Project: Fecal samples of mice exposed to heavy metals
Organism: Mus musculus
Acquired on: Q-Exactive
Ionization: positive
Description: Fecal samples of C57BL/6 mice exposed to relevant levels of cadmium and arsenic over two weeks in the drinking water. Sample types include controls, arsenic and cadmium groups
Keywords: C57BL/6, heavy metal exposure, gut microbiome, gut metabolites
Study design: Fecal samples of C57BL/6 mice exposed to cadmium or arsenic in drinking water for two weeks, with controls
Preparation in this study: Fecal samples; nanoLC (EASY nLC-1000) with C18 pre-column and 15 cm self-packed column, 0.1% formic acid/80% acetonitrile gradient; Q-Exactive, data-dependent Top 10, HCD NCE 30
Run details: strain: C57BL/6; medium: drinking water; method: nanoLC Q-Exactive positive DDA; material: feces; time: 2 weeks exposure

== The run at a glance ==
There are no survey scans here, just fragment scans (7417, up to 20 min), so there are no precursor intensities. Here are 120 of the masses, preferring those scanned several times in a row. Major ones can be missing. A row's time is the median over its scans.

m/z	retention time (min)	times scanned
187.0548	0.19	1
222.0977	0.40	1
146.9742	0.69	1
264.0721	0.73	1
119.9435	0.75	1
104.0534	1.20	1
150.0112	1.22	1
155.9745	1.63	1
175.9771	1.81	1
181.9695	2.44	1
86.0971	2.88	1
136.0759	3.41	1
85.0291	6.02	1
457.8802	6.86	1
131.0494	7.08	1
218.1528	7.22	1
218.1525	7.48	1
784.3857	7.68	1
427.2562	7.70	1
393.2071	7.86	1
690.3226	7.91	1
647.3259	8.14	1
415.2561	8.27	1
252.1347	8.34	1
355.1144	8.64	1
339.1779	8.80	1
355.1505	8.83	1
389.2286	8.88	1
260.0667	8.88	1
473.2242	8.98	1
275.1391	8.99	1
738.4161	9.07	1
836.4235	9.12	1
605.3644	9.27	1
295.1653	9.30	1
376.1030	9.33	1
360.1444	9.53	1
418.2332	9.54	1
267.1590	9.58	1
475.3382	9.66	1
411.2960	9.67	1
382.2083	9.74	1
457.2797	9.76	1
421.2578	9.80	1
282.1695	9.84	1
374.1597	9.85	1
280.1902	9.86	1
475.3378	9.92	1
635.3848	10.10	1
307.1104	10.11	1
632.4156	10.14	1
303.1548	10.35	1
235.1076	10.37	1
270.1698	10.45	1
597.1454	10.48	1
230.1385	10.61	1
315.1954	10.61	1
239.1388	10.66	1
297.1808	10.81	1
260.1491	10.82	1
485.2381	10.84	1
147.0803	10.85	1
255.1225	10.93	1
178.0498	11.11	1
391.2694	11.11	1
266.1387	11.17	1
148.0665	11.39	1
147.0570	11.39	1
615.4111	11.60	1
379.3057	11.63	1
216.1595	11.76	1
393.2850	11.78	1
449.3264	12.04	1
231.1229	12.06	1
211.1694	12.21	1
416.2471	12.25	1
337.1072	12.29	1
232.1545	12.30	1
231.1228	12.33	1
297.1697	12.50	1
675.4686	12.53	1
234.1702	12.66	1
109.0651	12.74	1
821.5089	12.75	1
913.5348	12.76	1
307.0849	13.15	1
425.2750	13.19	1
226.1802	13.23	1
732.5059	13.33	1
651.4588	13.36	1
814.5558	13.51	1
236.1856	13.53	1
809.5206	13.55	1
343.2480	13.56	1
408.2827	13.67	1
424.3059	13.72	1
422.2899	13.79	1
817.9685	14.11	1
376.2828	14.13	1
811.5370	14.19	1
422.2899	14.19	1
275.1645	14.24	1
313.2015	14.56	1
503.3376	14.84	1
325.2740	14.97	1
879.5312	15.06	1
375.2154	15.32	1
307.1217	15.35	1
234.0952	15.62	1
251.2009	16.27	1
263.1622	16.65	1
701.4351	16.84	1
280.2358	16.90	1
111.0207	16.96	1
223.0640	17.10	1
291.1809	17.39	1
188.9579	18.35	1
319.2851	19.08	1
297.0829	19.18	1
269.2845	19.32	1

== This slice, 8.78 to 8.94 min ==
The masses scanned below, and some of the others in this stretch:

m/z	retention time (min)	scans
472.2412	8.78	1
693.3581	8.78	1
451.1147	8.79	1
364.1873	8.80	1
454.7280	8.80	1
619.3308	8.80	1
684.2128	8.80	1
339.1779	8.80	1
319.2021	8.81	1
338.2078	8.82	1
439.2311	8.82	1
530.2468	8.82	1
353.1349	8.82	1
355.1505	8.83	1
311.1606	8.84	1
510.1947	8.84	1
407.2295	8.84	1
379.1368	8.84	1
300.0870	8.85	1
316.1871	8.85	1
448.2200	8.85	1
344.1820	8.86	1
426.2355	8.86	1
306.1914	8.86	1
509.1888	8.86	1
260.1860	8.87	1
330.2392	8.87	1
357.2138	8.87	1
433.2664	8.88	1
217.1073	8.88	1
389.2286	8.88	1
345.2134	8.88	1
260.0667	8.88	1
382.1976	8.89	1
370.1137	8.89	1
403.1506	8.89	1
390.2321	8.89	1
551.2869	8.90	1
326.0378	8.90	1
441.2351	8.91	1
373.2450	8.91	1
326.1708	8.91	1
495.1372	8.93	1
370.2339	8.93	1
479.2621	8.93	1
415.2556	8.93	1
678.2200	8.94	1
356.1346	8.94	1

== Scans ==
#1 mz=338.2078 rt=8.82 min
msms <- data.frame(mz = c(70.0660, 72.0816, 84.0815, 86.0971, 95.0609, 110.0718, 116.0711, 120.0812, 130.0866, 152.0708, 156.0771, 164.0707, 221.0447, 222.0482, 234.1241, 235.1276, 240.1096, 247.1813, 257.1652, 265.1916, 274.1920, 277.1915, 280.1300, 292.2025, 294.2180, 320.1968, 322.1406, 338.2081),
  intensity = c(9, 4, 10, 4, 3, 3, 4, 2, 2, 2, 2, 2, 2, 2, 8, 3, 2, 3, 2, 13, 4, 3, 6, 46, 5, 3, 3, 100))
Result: Likely formula C17H27N3O4 ([M+H]+, ion C17H28N3O4+).
Annotated peaks:
  70.0660: C4H8N+
  72.0816: C4H10N+
  84.0815: C5H10N+
  86.0971: C5H12N+
  95.0609: C5H7N2+
  110.0718: C5H8N3+
  116.0711: C5H10NO2+
  130.0866: C6H12NO2+
  152.0708: C8H10NO2+
  156.0771: C6H10N3O2+
  164.0707: C9H10NO2+
  234.1241: C12H16N3O2+
  247.1813: C15H23N2O+ (loss of C2H5NO3)
  257.1652: C16H21N2O+
  265.1916: C15H25N2O2+ (loss of C2H3NO2)
  274.1920: C16H24N3O+ (loss of CH2O2 + H2O)
  277.1915: C16H25N2O2+ (loss of CH3NO2)
  280.1300: C13H18N3O4+ (loss of C4H10)
  292.2025: C16H26N3O2+ (loss of CH2O2)
  294.2180: C16H28N3O2+ (loss of CO2)
  320.1968: C17H26N3O3+ (loss of H2O)
  338.2081: C17H28N3O4+ precursor

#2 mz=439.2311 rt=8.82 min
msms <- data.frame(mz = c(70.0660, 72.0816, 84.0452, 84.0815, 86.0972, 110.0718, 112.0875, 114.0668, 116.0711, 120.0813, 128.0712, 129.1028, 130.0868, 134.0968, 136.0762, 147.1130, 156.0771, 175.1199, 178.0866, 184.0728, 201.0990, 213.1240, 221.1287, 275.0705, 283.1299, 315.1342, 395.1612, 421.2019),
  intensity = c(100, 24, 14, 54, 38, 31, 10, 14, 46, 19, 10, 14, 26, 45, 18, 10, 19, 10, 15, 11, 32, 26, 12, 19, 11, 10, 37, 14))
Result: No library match. Formula: undetermined. Fragments with one fitting formula: 156.0771 C6H10N3O2+, 147.1130 C6H15N2O2+, 134.0968 C9H12N+, 120.0813 C8H10N+, 116.0711 C5H10NO2+, 86.0972 C5H12N+, 84.0815 C5H10N+, 84.0452 C4H6NO+, 72.0816 C4H10N+, 70.0660 C4H8N+. Commonly read as 120.0813 (phenylalanine immonium), 84.0815 (lysine or pipecolate immonium), 70.0660 (proline immonium), though other structures fit.

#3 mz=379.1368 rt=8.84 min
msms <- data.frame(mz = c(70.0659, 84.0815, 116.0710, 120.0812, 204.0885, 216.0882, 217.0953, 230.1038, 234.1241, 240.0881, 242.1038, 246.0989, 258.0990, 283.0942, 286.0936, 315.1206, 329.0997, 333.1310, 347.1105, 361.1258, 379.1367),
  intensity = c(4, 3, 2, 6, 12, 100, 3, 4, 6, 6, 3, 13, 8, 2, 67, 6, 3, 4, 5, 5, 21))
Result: Likely formula C15H18N6O6 ([M+H]+, ion C15H19N6O6+).
Annotated peaks:
  70.0659: C4H8N+
  120.0812: C8H10N+
  234.1241: C12H16N3O2+
  286.0936: C13H12N5O3+ (loss of C2H7NO3)
  315.1206: C14H15N6O3+ (loss of CH2O2 + H2O)
  333.1310: C14H17N6O4+ (loss of CH2O2)
  347.1105: C14H15N6O5+ (loss of CH4O)
  361.1258: C15H17N6O5+ (loss of H2O)
  379.1367: C15H19N6O6+ precursor
Ranked candidates for C15H18N6O6 [M+H]+:
  COC(=O)NC(C(=O)O)C(O)Cc1c(C)nc2n(C)c3nc[nH]c3c(=O)n12 (in silico), p=22%
  other, p=78%

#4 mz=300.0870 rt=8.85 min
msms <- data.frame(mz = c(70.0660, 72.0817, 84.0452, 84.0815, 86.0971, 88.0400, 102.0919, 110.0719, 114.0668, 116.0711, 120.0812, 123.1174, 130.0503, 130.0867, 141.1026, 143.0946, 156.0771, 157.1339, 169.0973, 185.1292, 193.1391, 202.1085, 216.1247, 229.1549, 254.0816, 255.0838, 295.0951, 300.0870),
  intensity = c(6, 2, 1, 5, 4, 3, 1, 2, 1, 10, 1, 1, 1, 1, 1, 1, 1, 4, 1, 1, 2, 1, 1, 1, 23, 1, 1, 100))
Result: Ion formula probably C16H14NO5+. The call may need more than this one scan.
Annotated peaks:
  70.0660: C4H8N+
  84.0452: C4H6NO+
  88.0400: C3H6NO2+
  120.0812: C8H10N+
  254.0816: C15H12NO3+ (loss of CH2O2)
  300.0870: C16H14NO5+ precursor

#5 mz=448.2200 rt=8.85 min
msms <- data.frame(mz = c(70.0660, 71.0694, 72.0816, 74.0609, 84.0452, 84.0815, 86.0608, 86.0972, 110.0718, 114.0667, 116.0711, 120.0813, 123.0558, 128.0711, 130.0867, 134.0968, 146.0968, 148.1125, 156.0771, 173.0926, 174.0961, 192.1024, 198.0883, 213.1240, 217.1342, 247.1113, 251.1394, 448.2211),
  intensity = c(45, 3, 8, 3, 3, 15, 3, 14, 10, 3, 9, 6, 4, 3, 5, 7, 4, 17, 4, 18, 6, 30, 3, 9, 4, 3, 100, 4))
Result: Ion formula probably C21H30N5O6+.
Annotated peaks:
  70.0660: C4H8N+
  72.0816: C4H10N+
  84.0815: C5H10N+
  86.0972: C5H12N+
  110.0718: C5H8N3+
  116.0711: C5H10NO2+
  120.0813: C8H10N+
  130.0867: C6H12NO2+
  134.0968: C9H12N+
  146.0968: C10H12N+
  148.1125: C10H14N+
  156.0771: C6H10N3O2+
  173.0926: C7H13N2O3+
  192.1024: C11H14NO2+
  213.1240: C10H17N2O3+
  251.1394: C13H19N2O3+
  448.2211: C21H30N5O6+ precursor

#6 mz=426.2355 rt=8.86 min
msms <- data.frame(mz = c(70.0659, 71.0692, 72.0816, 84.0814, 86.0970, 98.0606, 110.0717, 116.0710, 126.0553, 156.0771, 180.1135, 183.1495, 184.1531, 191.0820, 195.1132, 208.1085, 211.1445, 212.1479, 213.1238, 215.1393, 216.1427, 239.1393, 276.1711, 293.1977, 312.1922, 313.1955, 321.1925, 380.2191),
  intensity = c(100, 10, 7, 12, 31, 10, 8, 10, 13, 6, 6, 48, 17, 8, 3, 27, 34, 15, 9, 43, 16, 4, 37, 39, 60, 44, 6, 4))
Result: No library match. Formula: undetermined. Fragments with one fitting formula: 156.0771 C6H10N3O2+, 116.0710 C5H10NO2+, 86.0970 C5H12N+, 84.0814 C5H10N+, 72.0816 C4H10N+, 70.0659 C4H8N+. Commonly read as 86.0970 (leucine or isoleucine immonium), 70.0659 (proline immonium), though other structures fit.

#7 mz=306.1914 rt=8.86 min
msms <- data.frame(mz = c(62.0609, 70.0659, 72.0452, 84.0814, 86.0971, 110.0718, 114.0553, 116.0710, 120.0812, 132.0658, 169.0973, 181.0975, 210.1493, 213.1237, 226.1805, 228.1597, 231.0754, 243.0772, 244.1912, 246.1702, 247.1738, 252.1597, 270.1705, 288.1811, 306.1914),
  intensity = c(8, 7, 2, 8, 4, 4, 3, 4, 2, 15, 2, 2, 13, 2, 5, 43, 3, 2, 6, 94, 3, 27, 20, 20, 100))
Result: Likely formula C14H27NO6 ([M+H]+, ion C14H28NO6+).
Annotated peaks:
  62.0609: C2H8NO+
  70.0659: C4H8N+
  84.0814: C5H10N+
  86.0971: C5H12N+
  116.0710: C5H10NO2+
  132.0658: C5H10NO3+
  210.1493: C12H20NO2+
  226.1805: C13H24NO2+ (loss of CH4O4)
  228.1597: C12H22NO3+ (loss of C2H6O3)
  244.1912: C13H26NO3+ (loss of CH2O3)
  246.1702: C12H24NO4+ (loss of C2H4O2)
  252.1597: C14H22NO3+ (loss of 3 H2O)
  270.1705: C14H24NO4+ (loss of 2 H2O)
  288.1811: C14H26NO5+ (loss of H2O)
  306.1914: C14H28NO6+ precursor

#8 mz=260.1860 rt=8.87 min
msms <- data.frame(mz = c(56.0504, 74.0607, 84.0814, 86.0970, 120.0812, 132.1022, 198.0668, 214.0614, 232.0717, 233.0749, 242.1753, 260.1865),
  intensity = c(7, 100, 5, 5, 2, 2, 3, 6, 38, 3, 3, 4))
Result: Ion formula probably C13H26NO4+.
Annotated peaks:
  56.0504: C3H6N+
  74.0607: C3H8NO+
  84.0814: C5H10N+
  86.0970: C5H12N+
  260.1865: C13H26NO4+ precursor

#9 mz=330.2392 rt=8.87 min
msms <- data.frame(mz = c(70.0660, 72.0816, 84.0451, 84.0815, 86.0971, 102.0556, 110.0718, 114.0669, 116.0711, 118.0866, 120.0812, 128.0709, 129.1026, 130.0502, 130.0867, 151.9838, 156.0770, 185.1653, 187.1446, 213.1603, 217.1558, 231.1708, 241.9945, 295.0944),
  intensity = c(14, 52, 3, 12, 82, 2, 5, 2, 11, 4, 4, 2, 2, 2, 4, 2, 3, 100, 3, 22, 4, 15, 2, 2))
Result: Likely formula C16H31N3O4 ([M+H]+, ion C16H32N3O4+).
Annotated peaks:
  70.0660: C4H8N+
  72.0816: C4H10N+
  84.0815: C5H10N+
  86.0971: C5H12N+
  110.0718: C5H8N3+
  116.0711: C5H10NO2+
  185.1653: C10H21N2O+
  213.1603: C11H21N2O2+
  217.1558: C10H21N2O3+
  231.1708: C11H23N2O3+ (loss of C5H9NO)
Ranked candidates for C16H31N3O4 [M+H]+:
  Leu-Val-Val, CC(C)CC(N)C(=O)NC(C(=O)NC(C(=O)O)C(C)C)C(C)C, p=11%
  Ile-Val-Val, CCC(C)C(N)C(=O)NC(C(=O)NC(C(=O)O)C(C)C)C(C)C, p=5%
  Val-Ile-Val, CCC(C)C(NC(=O)C(N)C(C)C)C(=O)NC(C(=O)O)C(C)C, p=5%
  Val-Leu-Val, CC(C)CC(NC(=O)C(N)C(C)C)C(=O)NC(C(=O)O)C(C)C, p=3%
  other, p=76%

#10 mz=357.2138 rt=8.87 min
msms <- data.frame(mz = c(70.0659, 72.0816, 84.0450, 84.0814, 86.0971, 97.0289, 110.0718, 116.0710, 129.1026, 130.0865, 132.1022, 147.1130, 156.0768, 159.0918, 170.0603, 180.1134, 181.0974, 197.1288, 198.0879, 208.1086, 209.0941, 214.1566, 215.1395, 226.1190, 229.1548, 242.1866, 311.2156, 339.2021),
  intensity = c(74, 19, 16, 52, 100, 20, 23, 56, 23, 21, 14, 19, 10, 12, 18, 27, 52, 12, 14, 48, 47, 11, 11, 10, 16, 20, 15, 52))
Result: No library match. Tentative formulas, best first: C16H29N4O5+, score 0.86. If right, neutral C16H28N4O5, [M+H]+. If C16H29N4O5+: assigned ions: 339.2021 C16H27N4O4+, 242.1866 C12H24N3O2+, 229.1548 C11H21N2O3+, 226.1190 C10H16N3O3+, 215.1395 C10H19N2O3+, 214.1566 C10H20N3O2+, 209.0941 C10H13N2O3+, 208.1086 C10H14N3O2+, 198.0879 C8H12N3O3+, 197.1288 C10H17N2O2+, 181.0974 C9H13N2O2+, 180.1134 C9H14N3O+, 170.0603 C11H8NO+, 159.0918 C10H11N2+, 156.0768 C6H10N3O2+, 147.1130 C6H15N2O2+, 132.1022 C6H14NO2+, 130.0865 C6H12NO2+, 129.1026 C6H13N2O+, 116.0710 C5H10NO2+, 110.0718 C5H8N3+, 97.0289 C5H5O2+, 86.0971 C5H12N+, 84.0814 C5H10N+, 84.0450 C4H6NO+, 72.0816 C4H10N+, 70.0659 C4H8N+.

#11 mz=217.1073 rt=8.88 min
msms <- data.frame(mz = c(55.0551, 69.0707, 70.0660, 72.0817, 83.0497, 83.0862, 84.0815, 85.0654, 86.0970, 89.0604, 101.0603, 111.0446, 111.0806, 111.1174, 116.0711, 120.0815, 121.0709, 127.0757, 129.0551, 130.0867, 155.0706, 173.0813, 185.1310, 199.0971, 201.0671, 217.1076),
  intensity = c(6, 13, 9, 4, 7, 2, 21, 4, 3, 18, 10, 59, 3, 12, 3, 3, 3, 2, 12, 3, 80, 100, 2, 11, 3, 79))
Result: Formula only (level 4): C10H16O5, [M+H]+.
Annotated peaks:
  55.0551: C4H7+
  69.0707: C5H9+
  83.0497: C5H7O+
  85.0654: C5H9O+
  89.0604: C4H9O2+
  101.0603: C5H9O2+
  111.0446: C6H7O2+
  111.1174: C8H15+
  129.0551: C6H9O3+ (loss of C4H8O2)
  155.0706: C8H11O3+ (loss of C2H6O2)
  173.0813: C8H13O4+ (loss of C2H4O)
  199.0971: C10H15O4+ (loss of H2O)
  217.1076: C10H17O5+ precursor

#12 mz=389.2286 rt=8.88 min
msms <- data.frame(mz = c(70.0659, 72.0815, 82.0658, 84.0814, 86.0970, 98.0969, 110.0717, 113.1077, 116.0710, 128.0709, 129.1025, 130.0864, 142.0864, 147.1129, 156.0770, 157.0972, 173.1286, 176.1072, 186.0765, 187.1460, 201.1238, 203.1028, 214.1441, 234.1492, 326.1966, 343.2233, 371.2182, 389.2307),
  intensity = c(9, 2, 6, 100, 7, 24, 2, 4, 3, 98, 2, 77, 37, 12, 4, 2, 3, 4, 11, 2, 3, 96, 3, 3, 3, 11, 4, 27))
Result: Likely formula C18H32N2O7 ([M+H]+, ion C18H33N2O7+). Class: Carboxylic acids and derivatives.
Annotated peaks:
  70.0659: C4H8N+
  82.0658: C5H8N+
  84.0814: C5H10N+
  86.0970: C5H12N+
  98.0969: C6H12N+
  128.0709: C6H10NO2+
  130.0864: C6H12NO2+
  142.0864: C7H12NO2+
  147.1129: C6H15N2O2+
  186.0765: C8H12NO4+
  203.1028: C8H15N2O4+
  343.2233: C17H31N2O5+ (loss of CH2O2)
  371.2182: C18H31N2O6+ (loss of H2O)
  389.2307: C18H33N2O7+ precursor

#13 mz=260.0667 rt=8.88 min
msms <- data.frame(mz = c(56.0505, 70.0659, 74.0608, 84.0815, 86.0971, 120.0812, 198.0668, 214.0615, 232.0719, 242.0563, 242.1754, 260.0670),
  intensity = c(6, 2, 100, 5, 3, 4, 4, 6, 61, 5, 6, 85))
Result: Likely formula C12H9N3O4 ([M+H]+, ion C12H10N3O4+).

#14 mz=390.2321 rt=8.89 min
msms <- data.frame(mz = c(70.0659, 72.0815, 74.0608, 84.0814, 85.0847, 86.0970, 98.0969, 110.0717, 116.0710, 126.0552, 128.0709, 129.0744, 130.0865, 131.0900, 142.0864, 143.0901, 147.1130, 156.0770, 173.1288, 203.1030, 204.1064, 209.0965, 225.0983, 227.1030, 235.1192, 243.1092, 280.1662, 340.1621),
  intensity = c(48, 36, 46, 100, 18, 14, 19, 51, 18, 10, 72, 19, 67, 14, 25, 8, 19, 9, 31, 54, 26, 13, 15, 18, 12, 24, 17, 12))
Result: Likely formula C18H32N2O7 ([M+H]+, ion C18H33N2O7+). Class: Carboxylic acids and derivatives. The selected precursor is its M+1 isotope peak.

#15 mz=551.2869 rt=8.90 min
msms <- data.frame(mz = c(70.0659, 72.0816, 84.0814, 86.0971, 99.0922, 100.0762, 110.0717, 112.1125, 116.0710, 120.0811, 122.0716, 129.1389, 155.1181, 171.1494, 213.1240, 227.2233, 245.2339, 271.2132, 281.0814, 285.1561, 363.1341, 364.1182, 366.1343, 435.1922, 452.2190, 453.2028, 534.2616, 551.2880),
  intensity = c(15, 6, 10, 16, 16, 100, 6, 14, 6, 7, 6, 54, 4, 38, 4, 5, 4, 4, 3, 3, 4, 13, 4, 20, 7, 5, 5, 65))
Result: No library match. Tentative formulas, best first: C30H39N4O6+, score 0.43. Fragments with one fitting formula: 129.1389 C7H17N2+, 122.0716 C6H8N3+, 120.0811 C8H10N+, 116.0710 C5H10NO2+, 112.1125 C7H14N+, 99.0922 C5H11N2+, 86.0971 C5H12N+, 84.0814 C5H10N+, 72.0816 C4H10N+, 70.0659 C4H8N+. Commonly read as 86.0971 (leucine or isoleucine immonium), 70.0659 (proline immonium), though other structures fit.

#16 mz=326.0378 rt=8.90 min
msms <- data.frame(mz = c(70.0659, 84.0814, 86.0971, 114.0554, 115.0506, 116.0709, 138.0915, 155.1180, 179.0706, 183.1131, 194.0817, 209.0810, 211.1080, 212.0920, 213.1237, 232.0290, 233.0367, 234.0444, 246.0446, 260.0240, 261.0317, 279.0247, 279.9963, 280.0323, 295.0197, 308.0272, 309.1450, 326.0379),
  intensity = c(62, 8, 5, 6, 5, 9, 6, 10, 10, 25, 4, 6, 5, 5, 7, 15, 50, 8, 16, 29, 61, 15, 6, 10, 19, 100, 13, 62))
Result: [M+H]+ of C11H11N5O3S2; best candidate, uncertain: Urothion, CSc1c(C(O)CO)sc2nc3nc(N)[nH]c(=O)c3nc12.
Annotated peaks:
  70.0659: C4H8N+
  114.0554: C5H8NO2+
  115.0506: C4H7N2O2+
  138.0915: C8H12NO+
  232.0290: C9H6N5OS+ (loss of C2H6O2S)
  233.0367: C9H7N5OS+•
  234.0444: C9H8N5OS+ (loss of C2H4O2S)
  246.0446: C10H8N5OS+ (loss of CH4O2S)
  260.0240: C10H6N5O2S+
  261.0317: C10H7N5O2S+•
  279.0247: C10H9N5OS2+•
  279.9963: C9H6N5O2S2+ (loss of C2H6O)
  280.0323: C10H10N5OS2+ (loss of CH2O2)
  295.0197: C10H9N5O2S2+•
  308.0272: C11H10N5O2S2+ (loss of H2O)
  326.0379: C11H12N5O3S2+ precursor
Ranked candidates for C11H11N5O3S2 [M+H]+:
  Urothion, CSc1c(C(O)CO)sc2nc3nc(N)[nH]c(=O)c3nc12, p=56%
  other, p=44%

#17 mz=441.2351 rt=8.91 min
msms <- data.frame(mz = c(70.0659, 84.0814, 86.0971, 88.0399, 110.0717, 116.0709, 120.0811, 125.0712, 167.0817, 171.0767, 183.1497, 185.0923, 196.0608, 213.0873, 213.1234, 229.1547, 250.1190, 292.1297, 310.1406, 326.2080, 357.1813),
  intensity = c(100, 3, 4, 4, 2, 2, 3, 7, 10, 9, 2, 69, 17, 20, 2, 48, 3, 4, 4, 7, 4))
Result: Likely formula C20H32N4O7 ([M+H]+, ion C20H33N4O7+). Class: Polypeptides.
Annotated peaks:
  70.0659: C4H8N+
  125.0712: C6H9N2O+
  167.0817: C8H11N2O2+
  171.0767: C7H11N2O3+
  185.0923: C8H13N2O3+
  196.0608: C9H10NO4+
  213.0873: C9H13N2O4+
  229.1547: C11H21N2O3+
  292.1297: C14H18N3O4+
  310.1406: C14H20N3O5+
  326.2080: C16H28N3O4+

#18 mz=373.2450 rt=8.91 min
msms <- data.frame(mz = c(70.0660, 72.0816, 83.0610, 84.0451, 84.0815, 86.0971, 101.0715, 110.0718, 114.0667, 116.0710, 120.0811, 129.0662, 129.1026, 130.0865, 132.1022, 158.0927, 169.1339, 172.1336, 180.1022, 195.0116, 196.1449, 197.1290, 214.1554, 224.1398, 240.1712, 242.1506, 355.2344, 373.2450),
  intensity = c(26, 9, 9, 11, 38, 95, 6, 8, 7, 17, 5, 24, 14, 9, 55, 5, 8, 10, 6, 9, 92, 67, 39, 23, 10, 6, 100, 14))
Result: Likely formula C17H32N4O5 ([M+H]+, ion C17H33N4O5+).
Annotated peaks:
  70.0660: C4H8N+
  72.0816: C4H10N+
  83.0610: C4H7N2+
  84.0451: C4H6NO+
  84.0815: C5H10N+
  86.0971: C5H12N+
  101.0715: C4H9N2O+
  110.0718: C5H8N3+
  114.0667: C4H8N3O+
  116.0710: C5H10NO2+
  120.0811: C8H10N+
  129.0662: C5H9N2O2+
  129.1026: C6H13N2O+
  130.0865: C6H12NO2+
  132.1022: C6H14NO2+
  158.0927: C6H12N3O2+
  169.1339: C9H17N2O+
  172.1336: C9H18NO2+
  180.1022: C10H14NO2+
  196.1449: C10H18N3O+
  197.1290: C10H17N2O2+
  214.1554: C10H20N3O2+
  224.1398: C11H18N3O2+
  240.1712: C12H22N3O2+
  242.1506: C11H20N3O3+
  355.2344: C17H31N4O4+ (loss of H2O)
  373.2450: C17H33N4O5+ precursor
Ranked candidates for C17H32N4O5 [M+H]+:
  Gln-Ile-Leu, CCC(C)C(NC(=O)C(N)CCC(N)=O)C(=O)NC(CC(C)C)C(=O)O, p=8%
  Gln-Leu-Ile, CCC(C)C(NC(=O)C(CC(C)C)NC(=O)C(N)CCC(N)=O)C(=O)O, p=5%
  Gln-Leu-Leu, CC(C)CC(NC(=O)C(CC(C)C)NC(=O)C(N)CCC(N)=O)C(=O)O, p=5%
  other, p=82%

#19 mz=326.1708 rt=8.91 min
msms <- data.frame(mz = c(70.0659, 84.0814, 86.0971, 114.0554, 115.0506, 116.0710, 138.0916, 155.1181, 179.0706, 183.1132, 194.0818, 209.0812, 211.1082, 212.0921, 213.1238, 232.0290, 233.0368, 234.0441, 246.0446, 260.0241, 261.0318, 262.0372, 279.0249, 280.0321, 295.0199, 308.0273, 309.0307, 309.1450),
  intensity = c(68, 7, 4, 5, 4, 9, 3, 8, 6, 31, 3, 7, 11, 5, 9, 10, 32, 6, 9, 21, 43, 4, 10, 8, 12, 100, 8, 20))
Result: Likely formula C15H23N3O5 ([M+H]+, ion C15H24N3O5+).

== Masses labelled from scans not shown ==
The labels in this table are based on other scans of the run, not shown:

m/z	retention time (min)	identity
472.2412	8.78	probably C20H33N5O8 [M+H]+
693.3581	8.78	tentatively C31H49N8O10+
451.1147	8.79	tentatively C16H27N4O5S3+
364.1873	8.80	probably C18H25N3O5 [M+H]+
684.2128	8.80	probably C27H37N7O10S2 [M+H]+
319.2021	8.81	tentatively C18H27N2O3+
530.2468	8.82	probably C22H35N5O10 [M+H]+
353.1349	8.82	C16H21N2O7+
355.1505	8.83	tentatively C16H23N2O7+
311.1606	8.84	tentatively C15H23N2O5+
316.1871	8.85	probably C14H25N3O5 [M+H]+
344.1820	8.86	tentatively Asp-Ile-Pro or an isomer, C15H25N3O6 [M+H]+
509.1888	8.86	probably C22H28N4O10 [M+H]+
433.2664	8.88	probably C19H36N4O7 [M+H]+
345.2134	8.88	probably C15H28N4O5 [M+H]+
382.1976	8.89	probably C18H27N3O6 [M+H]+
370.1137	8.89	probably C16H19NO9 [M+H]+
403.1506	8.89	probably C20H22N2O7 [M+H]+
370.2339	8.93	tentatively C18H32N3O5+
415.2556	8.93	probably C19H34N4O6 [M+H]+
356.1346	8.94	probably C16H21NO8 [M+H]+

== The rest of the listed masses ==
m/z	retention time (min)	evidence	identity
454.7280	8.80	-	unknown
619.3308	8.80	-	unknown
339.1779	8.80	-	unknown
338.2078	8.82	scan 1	probably C17H27N3O4 [M+H]+
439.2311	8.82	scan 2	unknown
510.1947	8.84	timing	probably [M+K]+ of the molecule that gives 472.2412 (C20H33N5O8)
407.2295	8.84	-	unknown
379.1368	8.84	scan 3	probably C15H18N6O6 [M+H]+
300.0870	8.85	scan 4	tentatively C16H14NO5+
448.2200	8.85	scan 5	tentatively C21H30N5O6+
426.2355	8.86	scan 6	unknown
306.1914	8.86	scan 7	probably C14H27NO6 [M+H]+
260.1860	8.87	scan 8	tentatively C13H26NO4+
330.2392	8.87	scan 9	probably C16H31N3O4 [M+H]+
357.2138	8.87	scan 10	unknown
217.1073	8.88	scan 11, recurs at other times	probably C10H16O5 [M+H]+ (perhaps background, or a peak's tail)
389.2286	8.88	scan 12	probably C18H32N2O7 [M+H]+
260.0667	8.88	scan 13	probably C12H9N3O4 [M+H]+
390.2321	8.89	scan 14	perhaps an isotope peak of C18H33N2O7+
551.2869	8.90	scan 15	unknown
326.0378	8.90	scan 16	tentatively Urothion, C11H11N5O3S2 [M+H]+
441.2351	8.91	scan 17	probably C20H32N4O7 [M+H]+
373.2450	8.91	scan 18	probably C17H32N4O5 [M+H]+
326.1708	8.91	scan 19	probably C15H23N3O5 [M+H]+
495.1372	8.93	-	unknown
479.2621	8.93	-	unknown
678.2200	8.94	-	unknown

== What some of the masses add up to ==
- At 8.78 min, 2 masses probably come from one molecule, C20H33N5O8: 472.2412 [M+H]+ and 510.1947 [M+K]+.